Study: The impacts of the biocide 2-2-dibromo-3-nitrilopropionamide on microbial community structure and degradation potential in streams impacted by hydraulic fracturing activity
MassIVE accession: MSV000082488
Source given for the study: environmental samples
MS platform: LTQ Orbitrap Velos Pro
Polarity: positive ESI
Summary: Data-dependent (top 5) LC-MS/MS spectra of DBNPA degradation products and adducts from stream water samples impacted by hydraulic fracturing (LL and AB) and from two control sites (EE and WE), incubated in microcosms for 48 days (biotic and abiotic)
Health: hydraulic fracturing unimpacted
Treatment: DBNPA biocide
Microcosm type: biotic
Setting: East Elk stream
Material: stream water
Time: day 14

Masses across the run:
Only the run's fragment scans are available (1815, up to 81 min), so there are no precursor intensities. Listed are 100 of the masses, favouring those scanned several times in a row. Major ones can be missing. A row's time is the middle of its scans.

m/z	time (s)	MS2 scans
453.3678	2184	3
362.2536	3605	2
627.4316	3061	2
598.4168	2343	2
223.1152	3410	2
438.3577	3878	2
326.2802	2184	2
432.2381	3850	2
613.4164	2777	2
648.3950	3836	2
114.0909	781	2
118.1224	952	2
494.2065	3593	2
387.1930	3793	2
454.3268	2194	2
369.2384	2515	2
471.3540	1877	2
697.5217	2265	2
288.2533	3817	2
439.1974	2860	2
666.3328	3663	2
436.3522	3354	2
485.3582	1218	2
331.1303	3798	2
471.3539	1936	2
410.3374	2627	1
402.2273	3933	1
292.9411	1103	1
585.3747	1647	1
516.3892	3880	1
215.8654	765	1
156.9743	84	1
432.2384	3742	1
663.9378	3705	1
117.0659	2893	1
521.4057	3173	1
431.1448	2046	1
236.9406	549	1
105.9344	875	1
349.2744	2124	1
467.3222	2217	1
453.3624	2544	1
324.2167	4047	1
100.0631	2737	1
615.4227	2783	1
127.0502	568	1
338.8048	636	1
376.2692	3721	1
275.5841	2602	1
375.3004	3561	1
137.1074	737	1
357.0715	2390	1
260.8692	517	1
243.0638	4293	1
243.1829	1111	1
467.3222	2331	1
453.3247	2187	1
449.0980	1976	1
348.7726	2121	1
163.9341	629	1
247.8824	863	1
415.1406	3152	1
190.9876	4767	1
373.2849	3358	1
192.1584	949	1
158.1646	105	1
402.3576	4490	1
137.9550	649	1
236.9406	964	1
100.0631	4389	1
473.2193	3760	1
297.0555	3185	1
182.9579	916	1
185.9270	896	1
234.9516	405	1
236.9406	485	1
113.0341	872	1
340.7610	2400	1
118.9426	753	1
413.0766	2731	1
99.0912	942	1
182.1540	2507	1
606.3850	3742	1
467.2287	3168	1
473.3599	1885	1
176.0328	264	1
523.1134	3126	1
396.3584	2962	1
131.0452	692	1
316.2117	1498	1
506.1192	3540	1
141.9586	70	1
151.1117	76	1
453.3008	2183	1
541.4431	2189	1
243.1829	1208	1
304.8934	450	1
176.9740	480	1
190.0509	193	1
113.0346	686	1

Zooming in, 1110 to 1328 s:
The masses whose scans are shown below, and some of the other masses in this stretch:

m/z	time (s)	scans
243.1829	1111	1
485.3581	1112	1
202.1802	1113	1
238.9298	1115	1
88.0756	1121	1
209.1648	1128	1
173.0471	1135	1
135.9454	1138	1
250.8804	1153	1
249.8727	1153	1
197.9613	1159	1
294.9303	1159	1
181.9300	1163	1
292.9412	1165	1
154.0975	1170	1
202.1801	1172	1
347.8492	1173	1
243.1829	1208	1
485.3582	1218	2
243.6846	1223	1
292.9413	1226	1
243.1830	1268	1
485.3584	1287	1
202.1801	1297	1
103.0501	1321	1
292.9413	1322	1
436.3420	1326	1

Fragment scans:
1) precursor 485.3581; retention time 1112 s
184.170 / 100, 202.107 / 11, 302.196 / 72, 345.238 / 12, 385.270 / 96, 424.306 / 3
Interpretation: Candidate ion formulas, none certain: C26H49N2O6+, score 0.42. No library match.

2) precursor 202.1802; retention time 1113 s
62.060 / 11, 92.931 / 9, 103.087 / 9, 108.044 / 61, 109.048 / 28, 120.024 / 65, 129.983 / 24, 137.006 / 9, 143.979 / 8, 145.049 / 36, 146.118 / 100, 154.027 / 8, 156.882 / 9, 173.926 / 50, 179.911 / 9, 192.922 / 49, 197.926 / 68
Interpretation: Ion formula C11H24NO2+; adduct and structure open.

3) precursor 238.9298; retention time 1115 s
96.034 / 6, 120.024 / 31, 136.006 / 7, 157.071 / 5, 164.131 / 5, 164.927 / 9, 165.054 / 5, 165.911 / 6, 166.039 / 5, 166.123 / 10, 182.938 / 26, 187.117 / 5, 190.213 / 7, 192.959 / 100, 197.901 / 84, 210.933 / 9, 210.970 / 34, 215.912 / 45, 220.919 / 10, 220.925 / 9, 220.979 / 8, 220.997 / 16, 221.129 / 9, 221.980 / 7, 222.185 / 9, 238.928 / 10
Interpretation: Reads as inorganic or metal-containing ion.

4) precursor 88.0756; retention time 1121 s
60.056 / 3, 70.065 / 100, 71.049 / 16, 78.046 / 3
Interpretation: Ion C4H10NO+, likely [M+H]+ of C4H9NO; structure open.
Candidates for C4H9NO [M+H]+, with the chance of each: 2-methylazetidin-2-ol, CC1(O)CCN1 0.18 | 3-amino-2-methylprop-2-en-1-ol, CC(=CN)CO 0.11 | 3-aminobut-3-en-2-ol, C=C(N)C(C)O 0.10 | 4-iminobutan-2-ol, CC(O)CC=N 0.07 | 2-(1-Aziridinyl)ethanol, OCCN1CC1 0.03 | something else 0.51
Fragment ions: 70.065 C4H8N+ (loss of H2O) | 71.049 C4H7O+ (loss of NH3)

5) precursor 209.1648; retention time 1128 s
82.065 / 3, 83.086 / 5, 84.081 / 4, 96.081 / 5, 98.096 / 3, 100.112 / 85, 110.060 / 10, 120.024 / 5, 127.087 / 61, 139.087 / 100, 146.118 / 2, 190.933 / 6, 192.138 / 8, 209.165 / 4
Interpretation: Ion C12H21N2O+, likely [M+H]+ of C12H20N2O; structure open.
Fragment ions: 83.086 C6H11+ | 84.081 C5H10N+ | 96.081 C6H10N+ | 100.112 C6H14N+ | 110.060 C6H8NO+ (loss of C6H13N) | 127.087 C6H11N2O+ (loss of C6H10) | 139.087 C7H11N2O+ (loss of C5H10) | 192.138 C12H18NO+ (loss of NH3) | 209.165 C12H21N2O+ (precursor)

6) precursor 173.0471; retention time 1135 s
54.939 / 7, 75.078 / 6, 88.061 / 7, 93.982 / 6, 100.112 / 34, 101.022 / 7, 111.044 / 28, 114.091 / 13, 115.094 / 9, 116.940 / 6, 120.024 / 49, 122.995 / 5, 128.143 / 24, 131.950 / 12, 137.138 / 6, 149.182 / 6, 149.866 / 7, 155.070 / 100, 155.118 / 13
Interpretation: No formula scored well. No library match.

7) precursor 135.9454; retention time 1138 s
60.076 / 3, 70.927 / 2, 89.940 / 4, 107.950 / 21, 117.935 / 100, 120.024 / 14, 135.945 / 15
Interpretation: Reads as inorganic or metal-containing ion.

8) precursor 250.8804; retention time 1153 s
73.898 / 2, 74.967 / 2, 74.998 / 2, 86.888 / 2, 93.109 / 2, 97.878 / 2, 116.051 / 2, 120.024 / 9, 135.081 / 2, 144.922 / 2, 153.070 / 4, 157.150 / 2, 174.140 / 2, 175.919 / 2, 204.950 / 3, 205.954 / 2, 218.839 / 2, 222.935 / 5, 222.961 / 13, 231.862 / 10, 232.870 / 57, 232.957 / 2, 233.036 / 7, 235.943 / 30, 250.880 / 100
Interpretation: Reads as inorganic or metal-containing ion.

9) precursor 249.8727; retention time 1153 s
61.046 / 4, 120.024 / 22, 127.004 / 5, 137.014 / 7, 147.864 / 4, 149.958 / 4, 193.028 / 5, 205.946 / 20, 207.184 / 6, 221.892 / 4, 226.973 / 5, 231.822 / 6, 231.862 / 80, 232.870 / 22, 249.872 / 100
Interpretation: Reads as inorganic or metal-containing ion.

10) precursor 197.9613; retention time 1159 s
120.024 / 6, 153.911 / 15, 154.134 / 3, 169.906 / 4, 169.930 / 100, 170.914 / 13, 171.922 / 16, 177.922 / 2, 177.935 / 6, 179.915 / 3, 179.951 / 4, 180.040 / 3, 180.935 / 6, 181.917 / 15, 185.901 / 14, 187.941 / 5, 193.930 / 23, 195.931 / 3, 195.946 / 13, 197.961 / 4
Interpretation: Reads as inorganic or metal-containing ion.

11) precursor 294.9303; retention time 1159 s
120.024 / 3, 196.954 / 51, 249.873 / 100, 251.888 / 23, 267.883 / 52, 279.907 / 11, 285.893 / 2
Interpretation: Reads as inorganic or metal-containing ion.

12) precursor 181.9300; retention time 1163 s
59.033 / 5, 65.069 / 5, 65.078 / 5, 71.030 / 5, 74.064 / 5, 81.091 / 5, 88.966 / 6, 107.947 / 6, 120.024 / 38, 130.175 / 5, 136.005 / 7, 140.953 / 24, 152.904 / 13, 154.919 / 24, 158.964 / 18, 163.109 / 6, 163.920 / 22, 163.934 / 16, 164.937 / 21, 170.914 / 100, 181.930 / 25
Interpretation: Reads as inorganic or metal-containing ion.

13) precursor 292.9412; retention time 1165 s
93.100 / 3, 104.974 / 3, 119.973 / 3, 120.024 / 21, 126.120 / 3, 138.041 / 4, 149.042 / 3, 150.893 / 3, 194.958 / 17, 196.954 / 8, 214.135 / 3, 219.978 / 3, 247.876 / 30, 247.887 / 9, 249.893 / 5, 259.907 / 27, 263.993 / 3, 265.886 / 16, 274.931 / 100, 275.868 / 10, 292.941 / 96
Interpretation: Reads as inorganic or metal-containing ion.

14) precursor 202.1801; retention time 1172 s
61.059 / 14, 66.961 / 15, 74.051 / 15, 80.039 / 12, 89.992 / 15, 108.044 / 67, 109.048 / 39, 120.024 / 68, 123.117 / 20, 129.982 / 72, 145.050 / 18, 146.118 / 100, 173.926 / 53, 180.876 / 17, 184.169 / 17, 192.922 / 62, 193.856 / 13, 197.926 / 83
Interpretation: Ion formula C11H24NO2+; adduct and structure open.

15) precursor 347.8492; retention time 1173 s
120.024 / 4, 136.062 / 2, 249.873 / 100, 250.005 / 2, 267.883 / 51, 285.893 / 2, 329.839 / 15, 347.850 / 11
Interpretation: Reads as inorganic or metal-containing ion.

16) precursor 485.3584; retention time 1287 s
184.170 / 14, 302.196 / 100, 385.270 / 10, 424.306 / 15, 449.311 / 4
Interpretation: Best ion formula, uncertain: C26H49N2O6+.
Candidates for C26H48N2O6 [M+H]+, with the chance of each: CC1(C)CC(OC(=O)CCC(=O)OC2CC(C)(C)N(CCO)C(C)(C)C2)CC(C)(C)N1CCO 0.09 | CCON1C(C)(C)CC(OC(=O)CCC(=O)OC2CC(C)(C)N(OCC)C(C)(C)C2)CC1(C)C 0.09 | CC(O)N1C(C)(C)CC(OC(=O)CCC(=O)OC2CC(C)(C)N(C(C)O)C(C)(C)C2)CC1(C)C 0.04 | CC1(C)CC(O)CC(C)(C)N1CCOC(=O)CCC(=O)OCCN1C(C)(C)CC(O)CC1(C)C (in silico) 0.03 | something else 0.75
Fragment ions: 184.170 C11H22NO+ | 302.196 C15H28NO5+ | 385.270 C20H37N2O5+ | 424.306 C24H42NO5+ (loss of C2H7NO)

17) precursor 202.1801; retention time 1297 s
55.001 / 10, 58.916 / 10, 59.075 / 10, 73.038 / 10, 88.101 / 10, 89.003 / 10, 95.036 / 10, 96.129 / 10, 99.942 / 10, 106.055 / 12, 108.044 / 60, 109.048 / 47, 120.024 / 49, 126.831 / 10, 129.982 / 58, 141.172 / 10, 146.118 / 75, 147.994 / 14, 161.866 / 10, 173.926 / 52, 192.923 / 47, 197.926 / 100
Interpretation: Ion formula C11H24NO2+; adduct and structure open.

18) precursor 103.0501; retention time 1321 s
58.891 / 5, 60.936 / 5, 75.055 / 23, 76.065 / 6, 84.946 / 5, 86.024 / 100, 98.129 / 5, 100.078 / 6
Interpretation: Ion C3H7N2O2+, likely [M+H]+ of C3H6N2O2; structure open.
Candidates for C3H6N2O2 [M+H]+, with the chance of each: Malonamide, NC(=O)CC(N)=O 0.14 | something else 0.86
Fragment ions: 75.055 C2H7N2O+ (loss of CO) | 86.024 C3H4NO2+ (loss of NH3)

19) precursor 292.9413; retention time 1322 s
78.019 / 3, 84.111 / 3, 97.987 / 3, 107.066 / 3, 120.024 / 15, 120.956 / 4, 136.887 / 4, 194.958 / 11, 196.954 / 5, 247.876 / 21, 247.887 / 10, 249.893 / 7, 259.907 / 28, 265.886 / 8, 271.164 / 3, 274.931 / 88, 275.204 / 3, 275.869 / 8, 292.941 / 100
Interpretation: Reads as inorganic or metal-containing ion.

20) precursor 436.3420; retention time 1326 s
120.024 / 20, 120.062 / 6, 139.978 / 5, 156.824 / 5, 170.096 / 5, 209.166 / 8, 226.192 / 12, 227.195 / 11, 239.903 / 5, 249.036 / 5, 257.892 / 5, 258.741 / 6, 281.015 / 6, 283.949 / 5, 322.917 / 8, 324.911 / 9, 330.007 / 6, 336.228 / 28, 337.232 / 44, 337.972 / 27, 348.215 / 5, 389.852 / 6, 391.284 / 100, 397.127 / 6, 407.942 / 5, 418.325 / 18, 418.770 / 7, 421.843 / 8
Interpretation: Best ion formula, uncertain: C26H46NO4+.
Fragment ions: 170.096 C12H12N+ | 336.228 C20H32O4+• | 391.284 C24H39O4+ (loss of C2H7N)

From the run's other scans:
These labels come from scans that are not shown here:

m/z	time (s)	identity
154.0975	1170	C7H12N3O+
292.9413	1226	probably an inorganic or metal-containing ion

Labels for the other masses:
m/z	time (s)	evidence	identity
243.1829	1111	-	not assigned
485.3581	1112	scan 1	not assigned
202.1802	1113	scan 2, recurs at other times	probably C11H24NO2+ (perhaps background, or a peak's tail)
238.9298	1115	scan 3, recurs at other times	probably an inorganic or metal-containing ion (perhaps background, or a peak's tail)
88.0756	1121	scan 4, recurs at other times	probably C4H9NO [M+H]+ (perhaps background, or a peak's tail)
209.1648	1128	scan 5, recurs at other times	probably C12H20N2O [M+H]+ (perhaps background, or a peak's tail)
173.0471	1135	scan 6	not assigned
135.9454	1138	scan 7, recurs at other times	probably an inorganic or metal-containing ion (perhaps background, or a peak's tail)
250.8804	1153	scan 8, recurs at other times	probably an inorganic or metal-containing ion (perhaps background, or a peak's tail)
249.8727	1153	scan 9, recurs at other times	probably an inorganic or metal-containing ion (perhaps background, or a peak's tail)
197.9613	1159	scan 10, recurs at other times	probably an inorganic or metal-containing ion (perhaps background, or a peak's tail)
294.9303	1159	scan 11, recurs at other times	probably an inorganic or metal-containing ion (perhaps background, or a peak's tail)
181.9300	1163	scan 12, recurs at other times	probably an inorganic or metal-containing ion (perhaps background, or a peak's tail)
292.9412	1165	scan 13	probably an inorganic or metal-containing ion
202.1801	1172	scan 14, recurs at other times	probably C11H24NO2+ (perhaps background, or a peak's tail)
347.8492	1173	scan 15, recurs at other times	probably an inorganic or metal-containing ion (perhaps background, or a peak's tail)
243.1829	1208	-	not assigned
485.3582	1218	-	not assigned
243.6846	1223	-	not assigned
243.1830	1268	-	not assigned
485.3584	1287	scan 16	tentatively C26H49N2O6+
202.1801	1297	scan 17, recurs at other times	probably C11H24NO2+ (perhaps background, or a peak's tail)
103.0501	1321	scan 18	probably C3H6N2O2 [M+H]+
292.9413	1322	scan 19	probably an inorganic or metal-containing ion
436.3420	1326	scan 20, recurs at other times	tentatively C26H46NO4+ (perhaps background, or a peak's tail)